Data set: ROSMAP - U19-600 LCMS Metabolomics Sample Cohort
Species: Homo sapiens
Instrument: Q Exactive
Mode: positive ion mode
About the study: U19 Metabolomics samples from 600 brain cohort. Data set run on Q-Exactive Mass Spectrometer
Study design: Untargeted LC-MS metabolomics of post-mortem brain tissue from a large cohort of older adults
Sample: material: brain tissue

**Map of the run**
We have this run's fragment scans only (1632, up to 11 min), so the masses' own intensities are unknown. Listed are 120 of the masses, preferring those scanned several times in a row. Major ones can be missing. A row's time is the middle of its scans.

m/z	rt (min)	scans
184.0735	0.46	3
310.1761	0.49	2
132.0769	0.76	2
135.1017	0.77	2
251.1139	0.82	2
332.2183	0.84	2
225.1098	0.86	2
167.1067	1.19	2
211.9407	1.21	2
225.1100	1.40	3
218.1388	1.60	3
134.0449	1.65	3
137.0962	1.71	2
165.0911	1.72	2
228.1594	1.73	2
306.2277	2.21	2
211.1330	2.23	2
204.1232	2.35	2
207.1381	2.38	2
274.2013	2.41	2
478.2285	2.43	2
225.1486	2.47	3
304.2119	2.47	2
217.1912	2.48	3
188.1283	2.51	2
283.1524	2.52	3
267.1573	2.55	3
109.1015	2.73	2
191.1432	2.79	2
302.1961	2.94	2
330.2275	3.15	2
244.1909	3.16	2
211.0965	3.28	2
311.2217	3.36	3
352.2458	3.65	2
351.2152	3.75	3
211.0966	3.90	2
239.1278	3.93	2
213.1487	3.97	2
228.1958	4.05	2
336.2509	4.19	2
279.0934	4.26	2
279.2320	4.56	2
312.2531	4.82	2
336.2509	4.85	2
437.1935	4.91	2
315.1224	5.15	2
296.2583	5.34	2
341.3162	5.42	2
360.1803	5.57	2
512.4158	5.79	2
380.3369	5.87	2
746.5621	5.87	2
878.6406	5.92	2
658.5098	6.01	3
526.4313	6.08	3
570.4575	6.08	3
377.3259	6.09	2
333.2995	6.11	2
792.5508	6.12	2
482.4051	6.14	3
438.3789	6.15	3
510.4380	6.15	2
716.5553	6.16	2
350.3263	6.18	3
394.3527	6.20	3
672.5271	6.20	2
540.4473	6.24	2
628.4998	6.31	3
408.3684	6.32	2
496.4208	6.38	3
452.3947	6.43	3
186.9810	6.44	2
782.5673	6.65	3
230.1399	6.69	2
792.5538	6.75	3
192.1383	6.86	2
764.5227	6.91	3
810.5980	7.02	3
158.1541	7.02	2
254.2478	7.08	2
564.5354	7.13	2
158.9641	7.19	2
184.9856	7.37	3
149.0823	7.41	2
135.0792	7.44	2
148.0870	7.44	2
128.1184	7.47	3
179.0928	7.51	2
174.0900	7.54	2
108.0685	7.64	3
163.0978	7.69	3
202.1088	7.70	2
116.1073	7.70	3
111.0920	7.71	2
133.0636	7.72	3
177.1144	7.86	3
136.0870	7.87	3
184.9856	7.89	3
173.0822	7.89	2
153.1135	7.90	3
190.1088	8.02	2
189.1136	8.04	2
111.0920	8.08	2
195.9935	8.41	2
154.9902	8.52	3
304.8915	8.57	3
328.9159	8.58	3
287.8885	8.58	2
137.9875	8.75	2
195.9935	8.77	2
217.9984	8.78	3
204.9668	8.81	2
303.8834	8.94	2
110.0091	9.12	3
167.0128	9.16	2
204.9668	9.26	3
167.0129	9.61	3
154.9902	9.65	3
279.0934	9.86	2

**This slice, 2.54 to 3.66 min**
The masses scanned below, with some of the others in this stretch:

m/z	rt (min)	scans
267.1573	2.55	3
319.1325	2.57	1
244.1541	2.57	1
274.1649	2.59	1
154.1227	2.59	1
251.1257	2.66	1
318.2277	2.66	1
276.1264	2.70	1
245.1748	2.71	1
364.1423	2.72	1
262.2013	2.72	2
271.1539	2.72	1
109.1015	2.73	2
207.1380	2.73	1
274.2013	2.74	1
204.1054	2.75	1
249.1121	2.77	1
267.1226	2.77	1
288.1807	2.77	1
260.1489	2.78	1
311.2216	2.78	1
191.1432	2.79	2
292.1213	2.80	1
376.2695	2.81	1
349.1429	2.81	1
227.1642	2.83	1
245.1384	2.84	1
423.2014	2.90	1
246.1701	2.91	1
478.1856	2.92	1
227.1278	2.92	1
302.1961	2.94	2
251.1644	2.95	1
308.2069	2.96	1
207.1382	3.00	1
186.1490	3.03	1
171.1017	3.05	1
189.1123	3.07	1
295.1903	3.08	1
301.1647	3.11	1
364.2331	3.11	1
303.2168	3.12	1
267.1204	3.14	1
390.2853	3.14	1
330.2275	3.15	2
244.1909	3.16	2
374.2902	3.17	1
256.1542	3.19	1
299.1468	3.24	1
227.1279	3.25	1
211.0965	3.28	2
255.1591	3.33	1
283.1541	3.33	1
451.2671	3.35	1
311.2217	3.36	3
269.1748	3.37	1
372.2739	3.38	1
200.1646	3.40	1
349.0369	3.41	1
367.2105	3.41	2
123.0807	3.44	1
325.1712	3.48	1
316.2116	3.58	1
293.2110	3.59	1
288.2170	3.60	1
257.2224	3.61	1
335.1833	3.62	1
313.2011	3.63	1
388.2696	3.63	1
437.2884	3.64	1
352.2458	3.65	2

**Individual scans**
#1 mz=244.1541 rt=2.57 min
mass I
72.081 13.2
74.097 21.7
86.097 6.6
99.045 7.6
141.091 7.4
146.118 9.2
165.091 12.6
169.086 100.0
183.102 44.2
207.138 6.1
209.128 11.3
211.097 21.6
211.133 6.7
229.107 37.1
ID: Composition C12H22NO4+; not identified further. (p = 0.92).
Peak assignments:
183.102 C10H15O3+
169.086 C9H13O3+
165.091 C10H13O2+
141.091 C8H13O2+
99.045 C5H7O2+

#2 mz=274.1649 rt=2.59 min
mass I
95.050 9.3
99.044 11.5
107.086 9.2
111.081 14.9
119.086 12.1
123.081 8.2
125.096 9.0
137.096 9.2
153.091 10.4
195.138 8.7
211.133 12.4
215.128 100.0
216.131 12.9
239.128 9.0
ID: C13H24NO5+; most likely C13H20O5 as [M+NH4]+. No structure assigned. (p = 0.91).
Peak assignments:
239.128 C13H19O4+
215.128 C11H19O4+
211.133 C12H19O3+
195.138 C12H19O2+
153.091 C9H13O2+
137.096 C9H13O+
125.096 C8H13O+
123.081 C8H11O+
119.086 C9H11+
111.081 C7H11O+
107.086 C8H11+
99.044 C5H7O2+
95.050 C6H7O+

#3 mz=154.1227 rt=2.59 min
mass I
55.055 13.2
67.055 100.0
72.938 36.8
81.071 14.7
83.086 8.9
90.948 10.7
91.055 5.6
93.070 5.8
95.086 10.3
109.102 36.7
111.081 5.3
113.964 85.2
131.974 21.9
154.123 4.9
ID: Composition C9H16NO+; not identified further. (p = 0.99).
Peak assignments:
154.123 precursor
111.081 C7H11O+
109.102 C8H13+
95.086 C7H11+
93.070 C7H9+
91.055 C7H7+
83.086 C6H11+
81.071 C6H9+
67.055 C5H7+
55.055 C4H7+

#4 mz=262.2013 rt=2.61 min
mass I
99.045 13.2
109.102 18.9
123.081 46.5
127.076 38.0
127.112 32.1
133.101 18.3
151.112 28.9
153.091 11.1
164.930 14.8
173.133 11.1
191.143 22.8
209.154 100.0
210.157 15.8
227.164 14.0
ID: C13H28NO4+; most likely C13H24O4 as [M+NH4]+. No structure assigned. (p = 0.96).
Peak assignments:
227.164 C13H23O3+
209.154 C13H21O2+
191.143 C13H19O+
173.133 C13H17+
151.112 C10H15O+
133.101 C10H13+
127.112 C8H15O+
127.076 C7H11O2+
123.081 C8H11O+
109.102 C8H13+
99.045 C5H7O2+

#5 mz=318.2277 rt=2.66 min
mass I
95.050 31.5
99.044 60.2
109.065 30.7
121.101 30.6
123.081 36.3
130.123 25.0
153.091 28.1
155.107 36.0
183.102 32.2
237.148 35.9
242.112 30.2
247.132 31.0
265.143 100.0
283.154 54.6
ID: Ion formula probably C16H32NO5+. This scan alone may not settle the call. (p = 0.74).
Peak assignments:
237.148 C14H21O3+
155.107 C9H15O2+
153.091 C9H13O2+
130.123 C7H16NO+
123.081 C8H11O+
121.101 C9H13+
109.065 C7H9O+
99.044 C5H7O2+
95.050 C6H7O+

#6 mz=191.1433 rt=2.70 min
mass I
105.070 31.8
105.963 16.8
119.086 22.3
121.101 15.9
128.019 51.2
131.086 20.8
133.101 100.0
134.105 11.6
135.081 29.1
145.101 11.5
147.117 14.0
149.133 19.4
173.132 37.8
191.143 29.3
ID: Composition C13H19O+; not identified further. (p = 1.00).
Peak assignments:
191.143 precursor
173.132 C13H17+
149.133 C11H17+
147.117 C11H15+
145.101 C11H13+
135.081 C9H11O+
133.101 C10H13+
131.086 C10H11+
121.101 C9H13+
119.086 C9H11+
105.070 C8H9+

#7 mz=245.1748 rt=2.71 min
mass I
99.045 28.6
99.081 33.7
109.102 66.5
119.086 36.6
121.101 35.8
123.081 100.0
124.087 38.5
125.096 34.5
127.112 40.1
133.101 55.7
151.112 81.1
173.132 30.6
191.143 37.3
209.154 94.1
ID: Comes out with scan 4, and together they fit one molecule, C13H24O4, as [M+NH4]+ there and [M+H]+ here. That would make the ion C13H25O4+.
Peak assignments:
209.154 C13H21O2+
191.143 C13H19O+
173.132 C13H17+
151.112 C10H15O+
133.101 C10H13+
127.112 C8H15O+
125.096 C8H13O+
123.081 C8H11O+
121.101 C9H13+
119.086 C9H11+
109.102 C8H13+
99.081 C6H11O+
99.045 C5H7O2+

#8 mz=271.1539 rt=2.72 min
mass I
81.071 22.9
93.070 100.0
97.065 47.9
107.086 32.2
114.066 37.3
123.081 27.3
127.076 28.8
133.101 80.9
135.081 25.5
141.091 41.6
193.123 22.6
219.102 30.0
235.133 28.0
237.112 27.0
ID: C14H23O5+; most likely C14H22O5 as [M+H]+. No structure assigned. (p = 0.90).
Peak assignments:
237.112 C13H17O4+
235.133 C14H19O3+
219.102 C13H15O3+
193.123 C12H17O2+
141.091 C8H13O2+
135.081 C9H11O+
133.101 C10H13+
127.076 C7H11O2+
123.081 C8H11O+
107.086 C8H11+
97.065 C6H9O+
93.070 C7H9+
81.071 C6H9+

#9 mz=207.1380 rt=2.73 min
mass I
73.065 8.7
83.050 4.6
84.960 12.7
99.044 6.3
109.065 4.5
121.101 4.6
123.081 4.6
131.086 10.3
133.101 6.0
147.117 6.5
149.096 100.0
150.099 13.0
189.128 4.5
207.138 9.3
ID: Composition C13H19O2+; not identified further. May be an in-source fragment. (p = 1.00).
Peak assignments:
207.138 precursor
189.128 C13H17O+
149.096 C10H13O+
147.117 C11H15+
133.101 C10H13+
131.086 C10H11+
123.081 C8H11O+
121.101 C9H13+
109.065 C7H9O+
99.044 C5H7O2+
83.050 C5H7O+
73.065 C4H9O+

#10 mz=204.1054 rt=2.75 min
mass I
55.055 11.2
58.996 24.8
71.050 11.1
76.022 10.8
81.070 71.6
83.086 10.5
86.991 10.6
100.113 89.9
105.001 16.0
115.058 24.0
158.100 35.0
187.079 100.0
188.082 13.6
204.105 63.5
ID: C9H18NO2S+; most likely C9H17NO2S as [M+H]+. No structure assigned. (p = 0.97). Likely class: Carboxylic acids and derivatives.
Possible structures for C9H17NO2S [M+H]+ (probability):
2-pentyl-1,3-thiazolidine-4-carboxylic acid, CCCCCC1NC(C(=O)O)CS1 (27%)
2-pentan-2-yl-1,3-thiazolidine-4-carboxylic acid, CCCC(C)C1NC(C(=O)O)CS1 (12%)
CC(C)CCC1NC(C(=O)O)CS1 (in silico) (4%)
CCC(C)CC1NC(C(=O)O)CS1 (in silico) (3%)
none of these (54%)
Peak assignments:
204.105 precursor
187.079 C9H15O2S+
158.100 C8H16NS+
115.058 C6H11S+
105.001 C3H5O2S+
100.113 C6H14N+
86.991 C3H3OS+
83.086 C6H11+
81.070 C6H9+
76.022 C2H6NS+
71.050 C4H7O+
58.996 C2H3S+
55.055 C4H7+

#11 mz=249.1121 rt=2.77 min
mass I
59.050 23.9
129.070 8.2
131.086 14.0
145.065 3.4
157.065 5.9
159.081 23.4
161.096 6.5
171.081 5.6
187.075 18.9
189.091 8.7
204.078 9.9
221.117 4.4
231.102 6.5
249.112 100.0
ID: Composition C14H17O4+; not identified further. (p = 1.00).
Peak assignments:
249.112 precursor
231.102 C14H15O3+
221.117 C13H17O3+
204.078 C12H12O3+•
189.091 C12H13O2+
187.075 C12H11O2+
171.081 C12H11O+
161.096 C11H13O+
159.081 C11H11O+
157.065 C11H9O+
145.065 C10H9O+
131.086 C10H11+
129.070 C10H9+
59.050 C3H7O+

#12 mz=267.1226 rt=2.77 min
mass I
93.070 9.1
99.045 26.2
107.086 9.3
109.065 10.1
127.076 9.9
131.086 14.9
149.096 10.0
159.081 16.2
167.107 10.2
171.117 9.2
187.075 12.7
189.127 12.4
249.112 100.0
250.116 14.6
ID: C14H19O5+; most likely C14H18O5 as [M+H]+. No structure assigned. (p = 0.93).
Peak assignments:
249.112 C14H17O4+
189.127 C13H17O+
187.075 C12H11O2+
171.117 C13H15+
167.107 C10H15O2+
159.081 C11H11O+
149.096 C10H13O+
131.086 C10H11+
127.076 C7H11O2+
109.065 C7H9O+
107.086 C8H11+
99.045 C5H7O2+
93.070 C7H9+

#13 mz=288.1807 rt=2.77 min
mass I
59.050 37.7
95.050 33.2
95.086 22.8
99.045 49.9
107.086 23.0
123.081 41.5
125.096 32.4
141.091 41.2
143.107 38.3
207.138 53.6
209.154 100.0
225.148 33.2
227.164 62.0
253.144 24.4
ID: Elutes with scan 8, and the two masses fit one molecule, C14H22O5, as [M+H]+ there and [M+NH4]+ here. The ion is then C14H26NO5+.
Peak assignments:
253.144 C14H21O4+
227.164 C13H23O3+
225.148 C13H21O3+
209.154 C13H21O2+
207.138 C13H19O2+
143.107 C8H15O2+
141.091 C8H13O2+
125.096 C8H13O+
123.081 C8H11O+
107.086 C8H11+
99.045 C5H7O2+
95.086 C7H11+
95.050 C6H7O+
59.050 C3H7O+

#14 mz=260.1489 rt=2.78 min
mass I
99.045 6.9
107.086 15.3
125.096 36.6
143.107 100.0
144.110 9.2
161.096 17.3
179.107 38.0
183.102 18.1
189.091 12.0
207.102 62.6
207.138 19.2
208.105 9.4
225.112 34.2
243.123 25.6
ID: C12H22NO5+; most likely C12H18O5 as [M+NH4]+. No structure assigned. (p = 0.99).
Peak assignments:
243.123 C12H19O5+
225.112 C12H17O4+
207.102 C12H15O3+
189.091 C12H13O2+
183.102 C10H15O3+
179.107 C11H15O2+
161.096 C11H13O+
143.107 C8H15O2+
125.096 C8H13O+
107.086 C8H11+
99.045 C5H7O2+

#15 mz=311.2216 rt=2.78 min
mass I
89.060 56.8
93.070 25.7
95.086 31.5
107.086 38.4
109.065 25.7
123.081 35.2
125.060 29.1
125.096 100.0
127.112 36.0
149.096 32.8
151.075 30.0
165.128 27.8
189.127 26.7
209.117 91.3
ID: C18H31O4+; most likely C18H30O4 as [M+H]+. No structure assigned. (p = 0.90).
Peak assignments:
209.117 C12H17O3+
165.128 C11H17O+
151.075 C9H11O2+
149.096 C10H13O+
127.112 C8H15O+
125.096 C8H13O+
125.060 C7H9O2+
123.081 C8H11O+
109.065 C7H9O+
107.086 C8H11+
95.086 C7H11+
93.070 C7H9+

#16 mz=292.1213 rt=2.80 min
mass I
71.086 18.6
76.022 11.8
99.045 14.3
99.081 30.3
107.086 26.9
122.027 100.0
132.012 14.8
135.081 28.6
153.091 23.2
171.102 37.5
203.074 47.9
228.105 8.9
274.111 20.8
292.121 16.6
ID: C12H22NO5S+; most likely C12H21NO5S as [M+H]+. No structure assigned. (p = 0.99). Likely class: Carboxylic acids and derivatives.
Peak assignments:
292.121 precursor
274.111 C12H20NO4S+
228.105 C11H18NO2S+
203.074 C9H15O3S+
171.102 C9H15O3+
153.091 C9H13O2+
135.081 C9H11O+
132.012 C4H6NO2S+
122.027 C3H8NO2S+
107.086 C8H11+
99.081 C6H11O+
99.045 C5H7O2+
76.022 C2H6NS+
71.086 C5H11+

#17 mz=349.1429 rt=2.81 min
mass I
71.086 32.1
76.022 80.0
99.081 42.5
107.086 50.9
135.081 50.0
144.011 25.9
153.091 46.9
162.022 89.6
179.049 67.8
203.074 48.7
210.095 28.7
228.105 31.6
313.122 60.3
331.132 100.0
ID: C14H25N2O6S+; most likely C14H24N2O6S as [M+H]+. No structure assigned. (p = 0.89). Likely class: Carboxylic acids and derivatives.
Possible structures for C14H24N2O6S [M+H]+ (probability):
CCCCCC(=O)C(CC(=O)O)SCC(N)C(=O)NCC(=O)O (in silico) (10%)
none of these (90%)
Peak assignments:
331.132 C14H23N2O5S+
313.122 C14H21N2O4S+
228.105 C11H18NO2S+
210.095 C11H16NOS+
203.074 C9H15O3S+
179.049 C5H11N2O3S+
162.022 C5H8NO3S+
153.091 C9H13O2+
144.011 C5H6NO2S+
135.081 C9H11O+
107.086 C8H11+
99.081 C6H11O+
76.022 C2H6NS+
71.086 C5H11+

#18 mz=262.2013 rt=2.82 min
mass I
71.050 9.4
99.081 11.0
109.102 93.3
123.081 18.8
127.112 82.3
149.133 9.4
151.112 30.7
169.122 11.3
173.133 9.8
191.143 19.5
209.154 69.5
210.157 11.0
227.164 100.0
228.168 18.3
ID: C13H28NO4+; most likely C13H24O4 as [M+NH4]+. No structure assigned. (p = 0.99).
Possible structures for C13H24O4 [M+NH4]+ (probability):
CC(=O)CCC(O)C1(C)CCC(C(C)(C)O)O1 (11%)
none of these (89%)
Peak assignments:
227.164 C13H23O3+
209.154 C13H21O2+
191.143 C13H19O+
173.133 C13H17+
169.122 C10H17O2+
151.112 C10H15O+
149.133 C11H17+
127.112 C8H15O+
123.081 C8H11O+
109.102 C8H13+
99.081 C6H11O+
71.050 C4H7O+

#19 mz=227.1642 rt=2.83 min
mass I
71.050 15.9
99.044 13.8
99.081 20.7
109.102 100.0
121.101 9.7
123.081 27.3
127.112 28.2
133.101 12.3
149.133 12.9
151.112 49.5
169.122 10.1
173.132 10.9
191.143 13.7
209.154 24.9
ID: Composition C13H23O3+; not identified further. (p = 1.00).
Peak assignments:
209.154 C13H21O2+
191.143 C13H19O+
173.132 C13H17+
169.122 C10H17O2+
151.112 C10H15O+
149.133 C11H17+
133.101 C10H13+
127.112 C8H15O+
123.081 C8H11O+
121.101 C9H13+
109.102 C8H13+
99.081 C6H11O+
99.044 C5H7O2+
71.050 C4H7O+

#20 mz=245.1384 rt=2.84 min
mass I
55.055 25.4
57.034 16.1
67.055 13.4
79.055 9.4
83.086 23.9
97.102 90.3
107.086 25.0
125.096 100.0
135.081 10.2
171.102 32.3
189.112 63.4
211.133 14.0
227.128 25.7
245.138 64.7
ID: Composition C12H21O5+; not identified further. (p = 0.99).
Peak assignments:
245.138 precursor
227.128 C12H19O4+
189.112 C9H17O4+
171.102 C9H15O3+
135.081 C9H11O+
125.096 C8H13O+
107.086 C8H11+
97.102 C7H13+
83.086 C6H11+
79.055 C6H7+
67.055 C5H7+
57.034 C3H5O+
55.055 C4H7+

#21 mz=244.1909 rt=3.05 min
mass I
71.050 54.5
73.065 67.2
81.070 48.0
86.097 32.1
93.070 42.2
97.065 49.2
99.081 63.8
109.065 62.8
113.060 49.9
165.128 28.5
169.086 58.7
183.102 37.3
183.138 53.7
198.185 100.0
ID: Ion formula probably C13H26NO3+. (p = 0.76).
Peak assignments:
198.185 C12H24NO+
183.138 C11H19O2+
165.128 C11H17O+
113.060 C6H9O2+
109.065 C7H9O+
99.081 C6H11O+
97.065 C6H9O+
93.070 C7H9+
81.070 C6H9+
73.065 C4H9O+
71.050 C4H7O+

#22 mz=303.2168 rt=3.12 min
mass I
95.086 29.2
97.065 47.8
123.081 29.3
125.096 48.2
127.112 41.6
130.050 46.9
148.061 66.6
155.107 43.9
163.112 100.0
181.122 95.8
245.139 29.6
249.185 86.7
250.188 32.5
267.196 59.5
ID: C16H31O5+; most likely C16H30O5 as [M+H]+. No structure assigned. (p = 0.91).
Peak assignments:
267.196 C16H27O3+
249.185 C16H25O2+
245.139 C12H21O5+
163.112 C11H15O+
155.107 C9H15O2+
127.112 C8H15O+
125.096 C8H13O+
123.081 C8H11O+
97.065 C6H9O+
95.086 C7H11+

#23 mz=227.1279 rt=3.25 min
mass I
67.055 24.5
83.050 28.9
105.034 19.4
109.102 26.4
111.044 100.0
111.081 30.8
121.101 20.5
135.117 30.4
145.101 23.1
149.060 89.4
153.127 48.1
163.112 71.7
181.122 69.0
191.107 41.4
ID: C12H19O4+; most likely C12H18O4 as [M+H]+. No structure assigned. (p = 0.95).
Possible structures for C12H18O4 [M+H]+ (probability):
Senkyunolide N, CCCCC1OC(=O)C2=C1CCC(O)C2O (15%)
none of these (85%)
Peak assignments:
191.107 C12H15O2+
181.122 C11H17O2+
163.112 C11H15O+
153.127 C10H17O+
149.060 C9H9O2+
145.101 C11H13+
135.117 C10H15+
121.101 C9H13+
111.081 C7H11O+
111.044 C6H7O2+
109.102 C8H13+
105.034 C7H5O+
83.050 C5H7O+
67.055 C5H7+

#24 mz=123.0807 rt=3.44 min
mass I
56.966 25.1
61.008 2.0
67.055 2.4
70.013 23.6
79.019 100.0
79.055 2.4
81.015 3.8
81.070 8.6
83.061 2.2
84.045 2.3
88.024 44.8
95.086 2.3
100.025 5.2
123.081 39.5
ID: C8H11O+; most likely C8H10O as [M+H]+. No structure assigned. (p = 0.99).
Peak assignments:
123.081 precursor
81.070 C6H9+
79.019 C5H3O+

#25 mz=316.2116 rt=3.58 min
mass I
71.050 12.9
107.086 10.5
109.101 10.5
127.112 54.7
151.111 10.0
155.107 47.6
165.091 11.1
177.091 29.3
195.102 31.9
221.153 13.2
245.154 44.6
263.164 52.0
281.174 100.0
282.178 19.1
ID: C16H30NO5+; most likely C16H26O5 as [M+NH4]+. No structure assigned. (p = 0.96).
Peak assignments:
263.164 C16H23O3+
245.154 C16H21O2+
221.153 C14H21O2+
165.091 C10H13O2+
155.107 C9H15O2+
151.111 C10H15O+
127.112 C8H15O+
109.101 C8H13+
107.086 C8H11+
71.050 C4H7O+

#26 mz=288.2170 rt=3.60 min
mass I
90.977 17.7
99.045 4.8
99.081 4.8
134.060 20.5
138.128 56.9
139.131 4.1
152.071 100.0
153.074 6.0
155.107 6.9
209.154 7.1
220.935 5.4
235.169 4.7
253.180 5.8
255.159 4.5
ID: Composition C15H30NO4+; not identified further. (p = 0.92).
Peak assignments:
253.180 C15H25O3+
235.169 C15H23O2+
209.154 C13H21O2+
155.107 C9H15O2+
152.071 C8H10NO2+
99.081 C6H11O+
99.045 C5H7O2+

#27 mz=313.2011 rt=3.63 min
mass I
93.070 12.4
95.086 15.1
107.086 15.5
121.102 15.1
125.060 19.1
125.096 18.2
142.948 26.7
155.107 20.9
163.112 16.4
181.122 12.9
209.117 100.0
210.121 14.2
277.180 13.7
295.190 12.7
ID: Composition C17H29O5+; not identified further. (p = 0.99).
Peak assignments:
295.190 C17H27O4+
277.180 C17H25O3+
209.117 C12H17O3+
181.122 C11H17O2+
163.112 C11H15O+
155.107 C9H15O2+
125.096 C8H13O+
125.060 C7H9O2+
121.102 C9H13+
107.086 C8H11+
95.086 C7H11+
93.070 C7H9+

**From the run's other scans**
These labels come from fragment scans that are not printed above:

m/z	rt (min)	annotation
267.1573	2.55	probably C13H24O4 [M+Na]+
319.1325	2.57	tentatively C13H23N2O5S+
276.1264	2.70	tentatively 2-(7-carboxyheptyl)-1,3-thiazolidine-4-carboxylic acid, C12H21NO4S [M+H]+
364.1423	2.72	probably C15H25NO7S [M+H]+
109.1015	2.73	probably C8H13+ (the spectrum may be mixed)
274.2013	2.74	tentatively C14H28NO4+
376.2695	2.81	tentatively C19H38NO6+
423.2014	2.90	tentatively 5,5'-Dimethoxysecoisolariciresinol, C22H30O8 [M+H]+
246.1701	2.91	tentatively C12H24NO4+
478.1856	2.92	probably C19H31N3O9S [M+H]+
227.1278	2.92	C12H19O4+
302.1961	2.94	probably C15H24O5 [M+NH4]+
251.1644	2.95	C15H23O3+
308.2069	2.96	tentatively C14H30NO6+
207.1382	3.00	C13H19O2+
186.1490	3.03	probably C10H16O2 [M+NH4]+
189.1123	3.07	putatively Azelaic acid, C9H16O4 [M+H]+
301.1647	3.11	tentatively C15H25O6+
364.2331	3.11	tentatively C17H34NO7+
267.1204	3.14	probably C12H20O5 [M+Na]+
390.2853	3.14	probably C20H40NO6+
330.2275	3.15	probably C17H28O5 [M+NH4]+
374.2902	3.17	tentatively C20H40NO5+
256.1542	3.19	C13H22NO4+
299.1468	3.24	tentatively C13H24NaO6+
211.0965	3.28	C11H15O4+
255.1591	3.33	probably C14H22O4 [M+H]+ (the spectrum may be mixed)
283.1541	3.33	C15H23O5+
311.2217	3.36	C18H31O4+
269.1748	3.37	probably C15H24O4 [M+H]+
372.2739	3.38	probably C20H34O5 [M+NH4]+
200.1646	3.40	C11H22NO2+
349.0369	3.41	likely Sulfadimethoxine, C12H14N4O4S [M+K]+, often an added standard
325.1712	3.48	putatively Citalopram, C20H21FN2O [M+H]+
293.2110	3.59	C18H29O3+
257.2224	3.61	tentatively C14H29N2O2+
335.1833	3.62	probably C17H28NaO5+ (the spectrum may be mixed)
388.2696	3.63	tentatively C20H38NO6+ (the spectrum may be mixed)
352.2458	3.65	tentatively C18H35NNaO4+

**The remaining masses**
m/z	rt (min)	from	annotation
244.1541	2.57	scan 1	C12H22NO4+
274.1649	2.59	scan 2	probably C13H20O5 [M+NH4]+
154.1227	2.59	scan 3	C9H16NO+
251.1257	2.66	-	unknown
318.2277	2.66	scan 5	tentatively C16H32NO5+
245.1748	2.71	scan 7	probably C13H24O4 [M+H]+
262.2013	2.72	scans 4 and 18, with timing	probably [M+NH4]+ of the molecule that gives 245.1748 (C13H24O4)
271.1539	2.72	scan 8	probably C14H22O5 [M+H]+
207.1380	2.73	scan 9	C13H19O2+
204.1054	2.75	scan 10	probably C9H17NO2S [M+H]+
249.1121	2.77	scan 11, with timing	probably [M+H-H2O]+ of the molecule that gives 267.1226 (C14H18O5)
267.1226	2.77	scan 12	probably C14H18O5 [M+H]+
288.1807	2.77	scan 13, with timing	probably [M+NH4]+ of the molecule that gives 271.1539 (C14H22O5)
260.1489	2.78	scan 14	probably C12H18O5 [M+NH4]+
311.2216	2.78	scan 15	probably C18H30O4 [M+H]+
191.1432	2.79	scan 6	C13H19O+
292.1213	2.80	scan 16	probably C12H21NO5S [M+H]+
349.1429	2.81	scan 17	probably C14H24N2O6S [M+H]+
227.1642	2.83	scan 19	C13H23O3+
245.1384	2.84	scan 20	C12H21O5+
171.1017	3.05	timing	probably [M+H-H2O]+ of the molecule that gives 189.1123 (putatively Azelaic acid)
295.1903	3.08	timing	probably [M+H-H2O]+ of the molecule that gives 330.2275 (C17H28O5)
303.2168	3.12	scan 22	probably C16H30O5 [M+H]+
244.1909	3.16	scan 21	tentatively C13H26NO3+
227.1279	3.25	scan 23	probably C12H18O4 [M+H]+
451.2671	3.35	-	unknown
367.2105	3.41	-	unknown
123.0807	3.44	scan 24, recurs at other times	probably C8H10O [M+H]+ (perhaps background, or a peak's tail)
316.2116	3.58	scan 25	probably C16H26O5 [M+NH4]+
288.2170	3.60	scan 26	C15H30NO4+
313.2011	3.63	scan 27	C17H29O5+
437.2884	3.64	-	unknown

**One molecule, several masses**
- At 2.71 min, 2 masses probably come from one molecule, C13H24O4: 245.1748 [M+H]+ and 262.2013 [M+NH4]+.
- At 2.72 min, 2 masses probably come from one molecule, C14H22O5: 271.1539 [M+H]+ and 288.1807 [M+NH4]+.
- At 2.77 min, 2 masses probably come from one molecule, C14H18O5: 267.1226 [M+H]+ and 249.1121 [M+H-H2O]+.
- At 3.07 min, 2 masses probably come from one molecule, putatively Azelaic acid (C9H16O4): 189.1123 [M+H]+ and 171.1017 [M+H-H2O]+.
- At 3.15 min, 2 masses probably come from one molecule, C17H28O5: 330.2275 [M+NH4]+ and 295.1903 [M+H-H2O]+.